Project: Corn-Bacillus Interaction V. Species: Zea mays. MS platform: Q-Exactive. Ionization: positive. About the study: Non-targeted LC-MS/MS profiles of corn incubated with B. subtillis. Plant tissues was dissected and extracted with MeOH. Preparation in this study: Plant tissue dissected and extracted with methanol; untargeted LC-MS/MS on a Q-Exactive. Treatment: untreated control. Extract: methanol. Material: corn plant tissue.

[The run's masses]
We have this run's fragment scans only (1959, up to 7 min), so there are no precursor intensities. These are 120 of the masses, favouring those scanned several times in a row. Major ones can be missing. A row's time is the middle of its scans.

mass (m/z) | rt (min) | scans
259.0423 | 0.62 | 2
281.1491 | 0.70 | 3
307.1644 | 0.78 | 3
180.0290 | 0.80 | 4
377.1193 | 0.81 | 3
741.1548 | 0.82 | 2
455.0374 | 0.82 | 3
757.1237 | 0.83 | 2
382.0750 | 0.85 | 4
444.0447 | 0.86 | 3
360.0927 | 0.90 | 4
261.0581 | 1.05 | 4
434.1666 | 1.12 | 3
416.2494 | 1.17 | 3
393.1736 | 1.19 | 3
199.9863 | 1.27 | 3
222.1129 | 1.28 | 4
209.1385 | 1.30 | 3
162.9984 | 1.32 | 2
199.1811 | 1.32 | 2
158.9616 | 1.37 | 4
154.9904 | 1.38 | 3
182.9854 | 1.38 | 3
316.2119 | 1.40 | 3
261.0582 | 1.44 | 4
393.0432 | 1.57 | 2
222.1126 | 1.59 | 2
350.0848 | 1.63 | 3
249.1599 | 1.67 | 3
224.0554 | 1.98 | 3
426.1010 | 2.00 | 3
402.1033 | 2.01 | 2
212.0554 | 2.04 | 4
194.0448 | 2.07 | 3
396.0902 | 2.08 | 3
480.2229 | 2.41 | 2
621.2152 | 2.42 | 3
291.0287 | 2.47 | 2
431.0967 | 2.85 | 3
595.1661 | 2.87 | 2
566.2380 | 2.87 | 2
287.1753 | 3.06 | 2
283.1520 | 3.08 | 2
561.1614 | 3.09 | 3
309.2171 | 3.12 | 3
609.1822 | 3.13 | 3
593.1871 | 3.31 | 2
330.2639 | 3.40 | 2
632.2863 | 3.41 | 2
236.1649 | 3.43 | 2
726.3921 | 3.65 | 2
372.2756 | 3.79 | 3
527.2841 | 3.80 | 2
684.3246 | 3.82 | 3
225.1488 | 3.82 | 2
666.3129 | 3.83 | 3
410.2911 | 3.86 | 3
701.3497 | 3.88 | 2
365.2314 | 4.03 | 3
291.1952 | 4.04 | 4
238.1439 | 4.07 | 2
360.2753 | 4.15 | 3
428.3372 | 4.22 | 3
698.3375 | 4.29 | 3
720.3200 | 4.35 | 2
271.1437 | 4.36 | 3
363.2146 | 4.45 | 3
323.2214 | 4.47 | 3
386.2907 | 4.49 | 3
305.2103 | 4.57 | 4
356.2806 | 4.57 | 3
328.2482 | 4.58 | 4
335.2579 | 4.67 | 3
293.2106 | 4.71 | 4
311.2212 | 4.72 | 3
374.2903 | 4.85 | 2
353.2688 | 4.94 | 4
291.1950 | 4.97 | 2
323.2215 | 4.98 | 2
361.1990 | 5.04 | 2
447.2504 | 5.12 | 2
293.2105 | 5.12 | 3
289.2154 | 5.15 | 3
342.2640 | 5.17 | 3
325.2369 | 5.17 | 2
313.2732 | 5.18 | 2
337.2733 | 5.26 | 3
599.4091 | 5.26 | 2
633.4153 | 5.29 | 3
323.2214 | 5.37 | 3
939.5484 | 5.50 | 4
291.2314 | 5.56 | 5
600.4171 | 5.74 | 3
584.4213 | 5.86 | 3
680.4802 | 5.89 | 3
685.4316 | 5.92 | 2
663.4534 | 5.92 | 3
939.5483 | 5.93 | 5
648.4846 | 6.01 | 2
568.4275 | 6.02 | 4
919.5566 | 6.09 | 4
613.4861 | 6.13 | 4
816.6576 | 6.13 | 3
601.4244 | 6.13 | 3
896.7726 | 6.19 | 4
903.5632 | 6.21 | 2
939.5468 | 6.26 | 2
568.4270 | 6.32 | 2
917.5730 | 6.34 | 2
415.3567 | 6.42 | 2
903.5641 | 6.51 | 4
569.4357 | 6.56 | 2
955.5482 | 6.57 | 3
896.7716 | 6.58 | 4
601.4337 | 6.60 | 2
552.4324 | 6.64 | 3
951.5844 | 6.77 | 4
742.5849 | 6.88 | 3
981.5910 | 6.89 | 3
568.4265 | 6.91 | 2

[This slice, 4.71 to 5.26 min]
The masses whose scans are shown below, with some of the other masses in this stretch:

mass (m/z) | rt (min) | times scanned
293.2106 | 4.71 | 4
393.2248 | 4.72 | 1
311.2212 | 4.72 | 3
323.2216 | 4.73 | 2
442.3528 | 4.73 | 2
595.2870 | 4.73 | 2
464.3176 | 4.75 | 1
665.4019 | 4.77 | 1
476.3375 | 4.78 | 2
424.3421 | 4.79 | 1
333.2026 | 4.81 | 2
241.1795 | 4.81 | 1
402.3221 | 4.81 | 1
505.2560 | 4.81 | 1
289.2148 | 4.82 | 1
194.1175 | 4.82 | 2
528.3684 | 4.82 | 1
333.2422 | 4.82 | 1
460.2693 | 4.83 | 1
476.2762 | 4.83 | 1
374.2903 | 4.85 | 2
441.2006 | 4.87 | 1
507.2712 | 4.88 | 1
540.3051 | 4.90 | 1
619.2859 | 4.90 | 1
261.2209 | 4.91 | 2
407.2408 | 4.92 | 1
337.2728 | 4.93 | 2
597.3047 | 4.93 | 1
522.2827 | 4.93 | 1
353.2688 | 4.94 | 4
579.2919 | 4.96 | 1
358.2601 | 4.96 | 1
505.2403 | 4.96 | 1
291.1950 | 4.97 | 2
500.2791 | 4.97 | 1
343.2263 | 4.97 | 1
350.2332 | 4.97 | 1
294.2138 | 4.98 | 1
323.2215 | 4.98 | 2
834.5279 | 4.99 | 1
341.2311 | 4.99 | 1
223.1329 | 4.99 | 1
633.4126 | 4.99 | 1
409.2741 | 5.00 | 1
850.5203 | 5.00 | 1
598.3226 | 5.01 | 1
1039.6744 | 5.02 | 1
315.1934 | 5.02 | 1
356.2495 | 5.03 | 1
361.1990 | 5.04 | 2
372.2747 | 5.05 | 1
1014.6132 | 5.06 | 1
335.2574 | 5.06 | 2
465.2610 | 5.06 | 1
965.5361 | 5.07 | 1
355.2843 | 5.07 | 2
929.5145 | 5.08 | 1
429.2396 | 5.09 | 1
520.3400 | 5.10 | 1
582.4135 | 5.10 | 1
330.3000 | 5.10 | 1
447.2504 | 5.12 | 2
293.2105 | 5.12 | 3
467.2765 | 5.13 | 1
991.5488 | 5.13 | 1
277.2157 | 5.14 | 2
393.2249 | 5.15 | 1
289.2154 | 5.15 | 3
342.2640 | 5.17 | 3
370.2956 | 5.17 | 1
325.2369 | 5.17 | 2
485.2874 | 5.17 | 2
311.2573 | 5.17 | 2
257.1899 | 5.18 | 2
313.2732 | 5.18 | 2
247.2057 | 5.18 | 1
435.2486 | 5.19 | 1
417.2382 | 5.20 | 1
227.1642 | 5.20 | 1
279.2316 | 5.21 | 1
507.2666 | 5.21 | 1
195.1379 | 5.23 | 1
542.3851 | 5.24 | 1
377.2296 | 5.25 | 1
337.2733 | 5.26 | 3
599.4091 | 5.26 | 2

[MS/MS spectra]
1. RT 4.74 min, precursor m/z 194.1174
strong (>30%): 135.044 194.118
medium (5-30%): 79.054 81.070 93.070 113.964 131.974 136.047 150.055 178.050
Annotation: Tentative composition C11H16NO2+. Estimated probability 0.79.
Annotated peaks: 79.054 C6H7+ | 81.070 C6H9+ | 93.070 C7H9+ | 135.044 C8H7O2+ (C3H9N lost) | 150.055 C8H8NO2+ (C3H8 lost) | 194.118 C11H16NO2+ precursor

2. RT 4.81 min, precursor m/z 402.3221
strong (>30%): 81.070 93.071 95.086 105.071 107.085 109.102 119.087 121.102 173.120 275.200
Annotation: Tentative composition C22H44NO5+. This scan alone may not settle the call.

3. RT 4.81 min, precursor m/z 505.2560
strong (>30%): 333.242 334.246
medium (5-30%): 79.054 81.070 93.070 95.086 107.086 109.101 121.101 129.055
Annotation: Tentatively the lipid LPG 18:4 (C24H41O9P, [M+H]+). Estimated probability 0.50.
Annotated peaks: 79.054 C6H7+ | 81.070 C6H9+ | 93.070 C7H9+ | 95.086 C7H11+ | 107.086 C8H11+ | 109.101 C8H13+ | 129.055 C6H9O3+ | 333.242 C21H33O3+

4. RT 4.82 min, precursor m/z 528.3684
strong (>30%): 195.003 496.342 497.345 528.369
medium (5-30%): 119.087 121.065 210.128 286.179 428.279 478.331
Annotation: Tentative composition C32H50NO5+. Estimated probability 0.83.
Annotated peaks: 121.065 C8H9O+ | 210.128 C15H16N+ | 286.179 C18H24NO2+ | 428.279 C26H38NO4+ | 478.331 C31H44NO3+ | 496.342 C31H46NO4+ (CH4O lost) | 528.369 C32H50NO5+ precursor

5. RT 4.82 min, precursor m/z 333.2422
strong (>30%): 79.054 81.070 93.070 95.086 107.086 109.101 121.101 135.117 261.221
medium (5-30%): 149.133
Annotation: Ion formula C21H33O3+; adduct and structure open. Estimated probability 1.00.
Annotated peaks: 79.054 C6H7+ | 81.070 C6H9+ | 93.070 C7H9+ | 95.086 C7H11+ | 107.086 C8H11+ | 109.101 C8H13+ | 135.117 C10H15+ | 149.133 C11H17+ | 261.221 C18H29O+ (C3H4O2 lost)

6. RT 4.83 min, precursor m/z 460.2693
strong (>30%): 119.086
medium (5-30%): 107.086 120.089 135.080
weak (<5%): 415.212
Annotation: Likely formula C26H34O6 ([M+NH4]+, ion C26H38NO6+). This scan alone may not settle the call. Estimated probability 0.75.
Annotated peaks: 107.086 C8H11+ | 119.086 C9H11+ | 135.080 C9H11O+ | 415.212 C24H31O6+ (C2H7N lost)

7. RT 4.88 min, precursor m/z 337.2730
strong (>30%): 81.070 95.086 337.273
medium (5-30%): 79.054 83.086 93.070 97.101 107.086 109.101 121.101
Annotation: Tentatively the lipid MG 18:2 (C21H38O4, [M+H-H2O]+). Estimated probability 0.58.
Annotated peaks: 79.054 C6H7+ | 81.070 C6H9+ | 83.086 C6H11+ | 93.070 C7H9+ | 95.086 C7H11+ | 97.101 C7H13+ | 107.086 C8H11+ | 109.101 C8H13+ | 337.273 C21H37O3+ precursor

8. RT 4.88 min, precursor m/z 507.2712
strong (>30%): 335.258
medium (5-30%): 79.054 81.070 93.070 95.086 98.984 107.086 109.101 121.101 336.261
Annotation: Likely the lipid LPG 18:3 (C24H43O9P, [M+H]+). Estimated probability 0.87.
Annotated peaks: 79.054 C6H7+ | 81.070 C6H9+ | 93.070 C7H9+ | 95.086 C7H11+ | 98.984 H4O4P+ | 107.086 C8H11+ | 109.101 C8H13+ | 335.258 C21H35O3+

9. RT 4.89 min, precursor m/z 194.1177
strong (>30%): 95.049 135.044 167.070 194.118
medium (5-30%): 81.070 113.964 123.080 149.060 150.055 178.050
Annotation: Likely formula C11H15NO2 ([M+H]+, ion C11H16NO2+). Estimated probability 0.74.
Annotated peaks: 81.070 C6H9+ | 95.049 C6H7O+ (C5H9NO lost) | 123.080 C8H11O+ (C3H5NO lost) | 135.044 C8H7O2+ (C3H9N lost) | 149.060 C9H9O2+ (C2H7N lost) | 150.055 C8H8NO2+ (C3H8 lost) | 194.118 C11H16NO2+ precursor

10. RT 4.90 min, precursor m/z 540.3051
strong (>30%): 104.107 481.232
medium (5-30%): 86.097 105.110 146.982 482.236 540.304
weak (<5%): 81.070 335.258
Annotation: Likely formula C26H48NO7P ([M+Na]+, ion C26H48NNaO7P+). Estimated probability 0.98. Class: Glycerophospholipids.
Annotated peaks: 81.070 C6H9+ | 86.097 C5H12N+ | 104.107 C5H14NO+ | 146.982 C2H5NaO4P+ | 335.258 C21H35O3+ | 481.232 C23H39NaO7P+ (C3H9N lost) | 540.304 C26H48NNaO7P+ precursor

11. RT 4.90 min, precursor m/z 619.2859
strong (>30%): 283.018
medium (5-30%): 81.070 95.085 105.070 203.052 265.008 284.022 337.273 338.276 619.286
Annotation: Lipid LPI 18:2 (C27H49O12P, [M+Na]+); chains and positions are not fixed. Estimated probability 0.91.
Annotated peaks: 81.070 C6H9+ | 95.085 C7H11+ | 105.070 C8H9+ | 203.052 C6H12NaO6+ | 265.008 C6H11NaO8P+ | 283.018 C6H13NaO9P+ | 337.273 C21H37O3+ | 619.286 C27H49NaO12P+ precursor

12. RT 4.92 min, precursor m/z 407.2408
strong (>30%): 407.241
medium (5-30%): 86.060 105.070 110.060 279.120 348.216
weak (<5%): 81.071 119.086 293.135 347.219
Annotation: Tentative composition C21H36NaO6+. Estimated probability 0.63.
Annotated peaks: 81.071 C6H9+ | 105.070 C8H9+ | 119.086 C9H11+ | 279.120 C13H20NaO5+ | 293.135 C14H22NaO5+ | 347.219 C19H32NaO4+ (C2H4O2 lost) | 407.241 C21H36NaO6+ precursor

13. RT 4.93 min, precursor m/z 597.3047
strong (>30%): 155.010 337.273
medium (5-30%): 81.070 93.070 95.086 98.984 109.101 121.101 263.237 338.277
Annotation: Elutes with scan 11, and the two masses fit one molecule, C27H49O12P, as [M+Na]+ there and [M+H]+ here. Tentatively the lipid LPI 18:2 (C27H49O12P, [M+H]+). Estimated probability 0.64.
Annotated peaks: 81.070 C6H9+ | 93.070 C7H9+ | 95.086 C7H11+ | 98.984 H4O4P+ | 109.101 C8H13+ | 155.010 C3H8O5P+ | 263.237 C18H31O+ | 337.273 C21H37O3+

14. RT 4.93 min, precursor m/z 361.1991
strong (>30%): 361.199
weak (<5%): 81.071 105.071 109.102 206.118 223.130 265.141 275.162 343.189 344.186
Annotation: Likely formula C19H30O5 ([M+Na]+, ion C19H30NaO5+). Estimated probability 0.75.
Annotated peaks: 81.071 C6H9+ | 105.071 C8H9+ | 223.130 C11H20NaO3+ | 265.141 C13H22NaO4+ (C6H8O lost) | 275.162 C15H24NaO3+ (C4H6O2 lost) | 343.189 C19H28NaO4+ (H2O lost) | 361.199 C19H30NaO5+ precursor

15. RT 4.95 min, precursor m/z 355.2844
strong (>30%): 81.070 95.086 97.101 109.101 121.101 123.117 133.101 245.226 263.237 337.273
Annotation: Likely formula C21H38O4 ([M+H]+, ion C21H39O4+). Estimated probability 0.94.
Annotated peaks: 81.070 C6H9+ | 95.086 C7H11+ | 97.101 C7H13+ | 109.101 C8H13+ | 123.117 C9H15+ | 245.226 C18H29+ | 263.237 C18H31O+ (C3H8O3 lost) | 337.273 C21H37O3+ (H2O lost)

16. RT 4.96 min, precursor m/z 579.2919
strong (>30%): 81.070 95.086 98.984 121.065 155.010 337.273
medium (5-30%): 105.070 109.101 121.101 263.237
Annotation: Tentative composition C27H48O11P+. Estimated probability 0.81. Class: Glycerophospholipids.
Annotated peaks: 81.070 C6H9+ | 95.086 C7H11+ | 98.984 H4O4P+ | 105.070 C8H9+ | 109.101 C8H13+ | 121.065 C8H9O+ | 155.010 C3H8O5P+ | 263.237 C18H31O+ | 337.273 C21H37O3+

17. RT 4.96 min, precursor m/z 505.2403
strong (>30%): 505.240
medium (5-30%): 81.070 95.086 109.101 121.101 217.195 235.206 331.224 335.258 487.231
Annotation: Mass differences fit H2O to 487.231. Ranked ion formulas (unconfirmed): C22H37N2O11+, score 0.55; C23H41N2O6S2+, score 0.19. If right, neutral C22H36N2O11, [M+H]+. Assuming C22H37N2O11+: assigned ions: 487.231 C22H35N2O10+, 335.258 C21H35O3+, 331.224 C16H31N2O5+, 235.206 C16H27O+, 217.195 C16H25+, 109.101 C8H13+, 95.086 C7H11+, 81.070 C6H9+.

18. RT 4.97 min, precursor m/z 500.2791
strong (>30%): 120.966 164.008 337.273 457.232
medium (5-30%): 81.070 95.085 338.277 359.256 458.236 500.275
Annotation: Small ions: 95.085 C7H11+, 81.070 C6H9+.

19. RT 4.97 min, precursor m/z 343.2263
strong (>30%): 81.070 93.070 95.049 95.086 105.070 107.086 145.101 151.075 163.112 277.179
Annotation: Ranked ion formulas (unconfirmed): C22H31O3+, score 0.86. Assuming C22H31O3+: fragment formulas: 277.179 C17H25O3+, 163.112 C11H15O+, 151.075 C9H11O2+, 145.101 C11H13+, 107.086 C8H11+, 105.070 C8H9+, 95.086 C7H11+, 95.049 C6H7O+, 93.070 C7H9+, 81.070 C6H9+.

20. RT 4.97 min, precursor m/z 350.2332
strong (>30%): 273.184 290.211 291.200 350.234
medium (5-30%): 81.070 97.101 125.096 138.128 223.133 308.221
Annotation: Ion formula C20H32NO4+; adduct and structure open. Estimated probability 0.99.
Annotated peaks: 81.070 C6H9+ | 97.101 C7H13+ | 125.096 C8H13O+ | 138.128 C9H16N+ | 223.133 C13H19O3+ | 273.184 C18H25O2+ (C2H7NO2 lost) | 290.211 C18H28NO2+ (C2H4O2 lost) | 308.221 C18H30NO3+ (C2H2O lost) | 350.234 C20H32NO4+ precursor

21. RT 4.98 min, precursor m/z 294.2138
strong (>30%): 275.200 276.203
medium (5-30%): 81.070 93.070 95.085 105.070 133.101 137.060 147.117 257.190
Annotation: Likely formula C18H28O3 ([M+H]+, ion C18H29O3+). What was isolated is the M+1 isotope of that ion. Estimated probability 0.75.

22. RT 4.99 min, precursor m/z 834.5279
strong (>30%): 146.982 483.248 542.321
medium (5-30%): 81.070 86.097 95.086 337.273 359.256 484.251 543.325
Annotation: Small ions: 95.086 C7H11+, 86.097 C5H12N+, 81.070 C6H9+.

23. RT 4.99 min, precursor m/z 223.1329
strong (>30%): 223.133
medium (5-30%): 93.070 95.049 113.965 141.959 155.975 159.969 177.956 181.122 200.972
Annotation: Tentative composition C13H19O3+. This spectrum alone may not be enough to confirm it.

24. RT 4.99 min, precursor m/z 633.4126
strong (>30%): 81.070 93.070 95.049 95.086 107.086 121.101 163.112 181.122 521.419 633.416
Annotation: Tentative composition C40H57O6+. Estimated probability 0.64.
Annotated peaks: 81.070 C6H9+ | 93.070 C7H9+ | 95.049 C6H7O+ | 95.086 C7H11+ | 107.086 C8H11+ | 163.112 C11H15O+ | 181.122 C11H17O2+ | 633.416 C40H57O6+ precursor

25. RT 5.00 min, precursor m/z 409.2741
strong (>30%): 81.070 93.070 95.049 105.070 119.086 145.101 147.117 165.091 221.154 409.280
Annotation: Small ions: 147.117 C11H15+, 145.101 C11H13+, 119.086 C9H11+, 105.070 C8H9+, 95.049 C6H7O+, 93.070 C7H9+, 81.070 C6H9+.

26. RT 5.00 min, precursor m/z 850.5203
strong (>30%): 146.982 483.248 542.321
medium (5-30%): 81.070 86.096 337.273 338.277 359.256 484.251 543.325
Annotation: Small ions: 86.096 C5H12N+, 81.070 C6H9+.

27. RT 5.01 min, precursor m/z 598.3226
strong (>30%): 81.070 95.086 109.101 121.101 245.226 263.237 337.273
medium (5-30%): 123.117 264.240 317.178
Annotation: Tentatively the lipid SQMG 18:2 (C27H48O11S, [M+NH4]+). Estimated probability 0.56.
Annotated peaks: 81.070 C6H9+ | 95.086 C7H11+ | 109.101 C8H13+ | 123.117 C9H15+ | 245.226 C18H29+ | 263.237 C18H31O+ | 317.178 C16H29O4S+ | 337.273 C21H37O3+

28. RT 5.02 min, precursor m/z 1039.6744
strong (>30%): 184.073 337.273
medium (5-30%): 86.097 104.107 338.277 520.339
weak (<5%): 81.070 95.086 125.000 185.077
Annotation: Tentative composition C52H101N2O14P2+. This scan alone may not settle the call. Estimated probability 0.82.
Annotated peaks: 81.070 C6H9+ | 86.097 C5H12N+ | 95.086 C7H11+ | 104.107 C5H14NO+ | 125.000 C2H6O4P+ | 184.073 C5H15NO4P+ | 337.273 C21H37O3+

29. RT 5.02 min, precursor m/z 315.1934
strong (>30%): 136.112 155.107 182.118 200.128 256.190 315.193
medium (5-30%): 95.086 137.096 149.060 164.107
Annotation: Tentative composition C18H28NaO3+. Some main peaks are unassigned, so the spectrum may be mixed.

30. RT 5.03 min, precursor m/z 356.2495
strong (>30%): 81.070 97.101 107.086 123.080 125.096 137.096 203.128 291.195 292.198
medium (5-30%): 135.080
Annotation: Small ions: 137.096 C9H13O+, 135.080 C9H11O+, 125.096 C8H13O+, 123.080 C8H11O+, 107.086 C8H11+, 97.101 C7H13+, 81.070 C6H9+.

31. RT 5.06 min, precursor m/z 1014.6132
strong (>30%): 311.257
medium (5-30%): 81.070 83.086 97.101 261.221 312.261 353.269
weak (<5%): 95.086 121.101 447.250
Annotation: Small ions: 97.101 C7H13+, 83.086 C6H11+, 81.070 C6H9+.

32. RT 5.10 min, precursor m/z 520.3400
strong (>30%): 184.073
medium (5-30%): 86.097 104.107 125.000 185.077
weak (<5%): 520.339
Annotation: lysophosphatidylcholine; LPC 18:2; C26H50NO7P; [M+H]+.
Annotated peaks: 86.097 C5H12N+ | 104.107 C5H14NO+ | 125.000 C2H6O4P+ | 184.073 C5H15NO4P+ | 520.339 C26H51NO7P+ precursor

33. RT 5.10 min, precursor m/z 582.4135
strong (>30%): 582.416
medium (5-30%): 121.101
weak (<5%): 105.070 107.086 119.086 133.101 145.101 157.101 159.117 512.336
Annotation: Small ions: 159.117 C12H15+, 157.101 C12H13+, 145.101 C11H13+, 119.086 C9H11+, 107.086 C8H11+, 105.070 C8H9+. Ranked ion formulas (unconfirmed): C36H56NO5+, score 0.22.

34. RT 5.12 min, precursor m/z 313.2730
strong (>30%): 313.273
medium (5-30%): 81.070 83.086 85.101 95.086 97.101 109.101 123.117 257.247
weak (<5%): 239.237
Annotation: Likely the lipid MG 16:0 (C19H38O4, [M+H-H2O]+). Estimated probability 0.76.
Annotated peaks: 81.070 C6H9+ | 83.086 C6H11+ | 85.101 C6H13+ | 95.086 C7H11+ | 97.101 C7H13+ | 109.101 C8H13+ | 123.117 C9H15+ | 239.237 C16H31O+ (C3H6O2 lost) | 257.247 C16H33O2+ (C3H4O lost) | 313.273 C19H37O3+ precursor

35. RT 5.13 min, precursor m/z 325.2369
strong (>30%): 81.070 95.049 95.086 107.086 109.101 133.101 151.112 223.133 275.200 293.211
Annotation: Tentatively the lipid FA 18:3;O2 methyl ester (C19H32O4, [M+H]+). Estimated probability 0.51.
Annotated peaks: 81.070 C6H9+ | 95.049 C6H7O+ | 95.086 C7H11+ | 107.086 C8H11+ | 109.101 C8H13+ | 151.112 C10H15O+ | 223.133 C13H19O3+ | 275.200 C18H27O2+ | 293.211 C18H29O3+ (CH4O lost)

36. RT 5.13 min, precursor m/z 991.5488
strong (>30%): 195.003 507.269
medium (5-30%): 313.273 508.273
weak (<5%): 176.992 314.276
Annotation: Ion formula C44H90NaO18P2+; adduct and structure open. Estimated probability 0.91. Class: Glycerophospholipids.
Annotated peaks: 176.992 C3H7NaO5P+ | 195.003 C3H9NaO6P+ | 313.273 C19H37O3+

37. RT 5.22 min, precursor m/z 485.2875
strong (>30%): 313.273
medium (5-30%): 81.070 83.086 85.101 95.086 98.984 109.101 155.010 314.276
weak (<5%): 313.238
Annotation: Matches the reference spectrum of LPG 16:0: C22H45O9P, ion [M+H]+. Branching and the place of the chain on the backbone are not determined. Belongs to lysophosphatidylglycerol.
Annotated peaks: 109.101 C8H13+ | 155.010 C3H8O5P+ | 313.273 C19H37O3+

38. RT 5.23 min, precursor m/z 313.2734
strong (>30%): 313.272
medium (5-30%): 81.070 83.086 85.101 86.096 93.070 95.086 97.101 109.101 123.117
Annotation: Small ions: 123.117 C9H15+, 109.101 C8H13+, 97.101 C7H13+, 95.086 C7H11+, 93.070 C7H9+, 86.096 C5H12N+, 85.101 C6H13+, 83.086 C6H11+, 81.070 C6H9+.

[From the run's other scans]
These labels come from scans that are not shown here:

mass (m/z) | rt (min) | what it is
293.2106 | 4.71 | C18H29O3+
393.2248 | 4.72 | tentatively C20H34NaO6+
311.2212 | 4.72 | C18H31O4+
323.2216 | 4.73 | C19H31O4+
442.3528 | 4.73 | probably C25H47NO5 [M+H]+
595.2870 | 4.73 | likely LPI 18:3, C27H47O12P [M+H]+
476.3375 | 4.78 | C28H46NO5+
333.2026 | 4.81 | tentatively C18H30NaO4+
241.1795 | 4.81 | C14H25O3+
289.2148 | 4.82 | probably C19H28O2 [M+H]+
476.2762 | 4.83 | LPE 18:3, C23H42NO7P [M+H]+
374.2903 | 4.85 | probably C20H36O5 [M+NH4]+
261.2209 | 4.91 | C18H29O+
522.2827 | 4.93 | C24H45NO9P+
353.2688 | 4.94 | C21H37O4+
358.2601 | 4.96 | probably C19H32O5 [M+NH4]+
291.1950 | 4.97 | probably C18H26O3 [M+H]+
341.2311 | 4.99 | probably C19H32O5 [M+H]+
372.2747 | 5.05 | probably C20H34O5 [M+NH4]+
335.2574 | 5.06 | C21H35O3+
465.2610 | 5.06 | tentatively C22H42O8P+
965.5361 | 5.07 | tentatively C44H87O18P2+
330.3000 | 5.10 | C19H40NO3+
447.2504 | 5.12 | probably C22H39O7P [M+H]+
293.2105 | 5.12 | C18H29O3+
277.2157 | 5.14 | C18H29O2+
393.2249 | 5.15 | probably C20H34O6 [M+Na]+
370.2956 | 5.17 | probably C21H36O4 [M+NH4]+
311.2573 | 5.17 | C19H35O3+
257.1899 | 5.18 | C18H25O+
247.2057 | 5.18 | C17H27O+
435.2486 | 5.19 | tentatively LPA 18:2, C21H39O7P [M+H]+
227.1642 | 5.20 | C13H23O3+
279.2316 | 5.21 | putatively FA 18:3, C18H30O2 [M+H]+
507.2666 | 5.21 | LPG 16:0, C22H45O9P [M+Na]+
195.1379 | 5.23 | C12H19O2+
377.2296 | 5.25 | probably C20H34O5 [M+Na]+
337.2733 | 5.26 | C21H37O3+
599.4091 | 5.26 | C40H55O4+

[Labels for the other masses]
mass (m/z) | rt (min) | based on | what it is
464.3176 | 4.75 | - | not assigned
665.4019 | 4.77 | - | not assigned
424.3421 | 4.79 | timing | probably [M+H-H2O]+ of the molecule that gives 442.3528 (C25H47NO5)
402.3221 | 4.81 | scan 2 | tentatively C22H44NO5+
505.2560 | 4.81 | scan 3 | tentatively LPG 18:4, C24H41O9P [M+H]+
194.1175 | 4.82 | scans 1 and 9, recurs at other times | probably C11H15NO2 [M+H]+ (perhaps background, or a peak's tail)
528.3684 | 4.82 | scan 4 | tentatively C32H50NO5+
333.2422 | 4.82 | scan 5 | C21H33O3+
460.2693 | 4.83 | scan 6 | probably C26H34O6 [M+NH4]+
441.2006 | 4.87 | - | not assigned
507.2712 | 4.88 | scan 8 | likely LPG 18:3, C24H43O9P [M+H]+
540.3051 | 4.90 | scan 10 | probably C26H48NO7P [M+Na]+
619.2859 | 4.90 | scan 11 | LPI 18:2, C27H49O12P [M+Na]+
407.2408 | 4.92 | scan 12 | tentatively C21H36NaO6+
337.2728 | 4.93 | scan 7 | tentatively MG 18:2, C21H38O4 [M+H-H2O]+
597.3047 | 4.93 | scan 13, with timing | probably [M+H]+ of the molecule that gives 619.2859 (LPI 18:2)
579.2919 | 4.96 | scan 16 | tentatively C27H48O11P+
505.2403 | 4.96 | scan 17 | not assigned
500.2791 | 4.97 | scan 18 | not assigned
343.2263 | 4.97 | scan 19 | not assigned
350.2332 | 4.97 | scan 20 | C20H32NO4+
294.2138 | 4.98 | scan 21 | perhaps an isotope peak of C18H29O3+
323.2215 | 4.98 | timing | probably [M+H-H2O]+ of the molecule that gives 341.2311 (C19H32O5)
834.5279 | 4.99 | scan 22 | not assigned
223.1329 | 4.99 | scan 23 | tentatively C13H19O3+
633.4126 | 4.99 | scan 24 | tentatively C40H57O6+
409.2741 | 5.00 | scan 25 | not assigned
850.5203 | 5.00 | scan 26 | not assigned
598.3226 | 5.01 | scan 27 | tentatively SQMG 18:2, C27H48O11S [M+NH4]+
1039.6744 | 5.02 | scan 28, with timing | probably [2M+H]+ of the molecule that gives 520.3400 (LPC 18:2)
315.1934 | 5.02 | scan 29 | tentatively C18H28NaO3+ (the spectrum may be mixed)
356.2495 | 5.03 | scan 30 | not assigned
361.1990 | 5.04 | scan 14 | probably C19H30O5 [M+Na]+
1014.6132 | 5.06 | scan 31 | not assigned
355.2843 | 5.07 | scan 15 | probably C21H38O4 [M+H]+
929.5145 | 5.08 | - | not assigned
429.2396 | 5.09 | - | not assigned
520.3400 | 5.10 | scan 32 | LPC 18:2, C26H50NO7P [M+H]+
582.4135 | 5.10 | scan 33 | not assigned
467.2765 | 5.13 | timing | probably [M+H-H2O]+ of the molecule that gives 485.2874 (putatively LPG 16:0)
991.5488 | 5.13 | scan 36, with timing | probably [2M+Na]+ of the molecule that gives 485.2874 (putatively LPG 16:0)
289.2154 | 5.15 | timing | probably [M+H-2H2O]+ of the molecule that gives 325.2369 (tentatively FA 18:3;O2 methyl ester)
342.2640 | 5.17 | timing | probably [M+NH4]+ of the molecule that gives 325.2369 (tentatively FA 18:3;O2 methyl ester)
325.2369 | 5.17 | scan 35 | tentatively FA 18:3;O2 methyl ester, C19H32O4 [M+H]+
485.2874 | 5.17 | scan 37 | putatively LPG 16:0, C22H45O9P [M+H]+
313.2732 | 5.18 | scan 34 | likely MG 16:0, C19H38O4 [M+H-H2O]+
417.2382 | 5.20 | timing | probably [M+H-H2O]+ of the molecule that gives 435.2486 (tentatively LPA 18:2)
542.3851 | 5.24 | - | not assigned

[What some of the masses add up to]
- At 4.73 min, 2 masses probably come from one molecule, C25H47NO5: 442.3528 [M+H]+ and 424.3421 [M+H-H2O]+.
- At 4.90 min, 2 masses probably come from one molecule, LPI 18:2 (C27H49O12P): 619.2859 [M+Na]+ and 597.3047 [M+H]+.
- At 4.99 min, 2 masses probably come from one molecule, C19H32O5: 341.2311 [M+H]+ and 323.2215 [M+H-H2O]+.
- At 5.10 min, 2 masses probably come from one molecule, LPC 18:2 (C26H50NO7P): 520.3400 [M+H]+ and 1039.6744 [2M+H]+.
- At 5.17 min, 3 masses probably come from one molecule, tentatively FA 18:3;O2 methyl ester (C19H32O4): 325.2369 [M+H]+, 342.2640 [M+NH4]+ and 289.2154 [M+H-2H2O]+.
- At 5.17 min, 3 masses probably come from one molecule, putatively LPG 16:0 (C22H45O9P): 485.2874 [M+H]+, 467.2765 [M+H-H2O]+ and 991.5488 [2M+Na]+.
- At 5.19 min, 2 masses probably come from one molecule, tentatively LPA 18:2 (C21H39O7P): 435.2486 [M+H]+ and 417.2382 [M+H-H2O]+.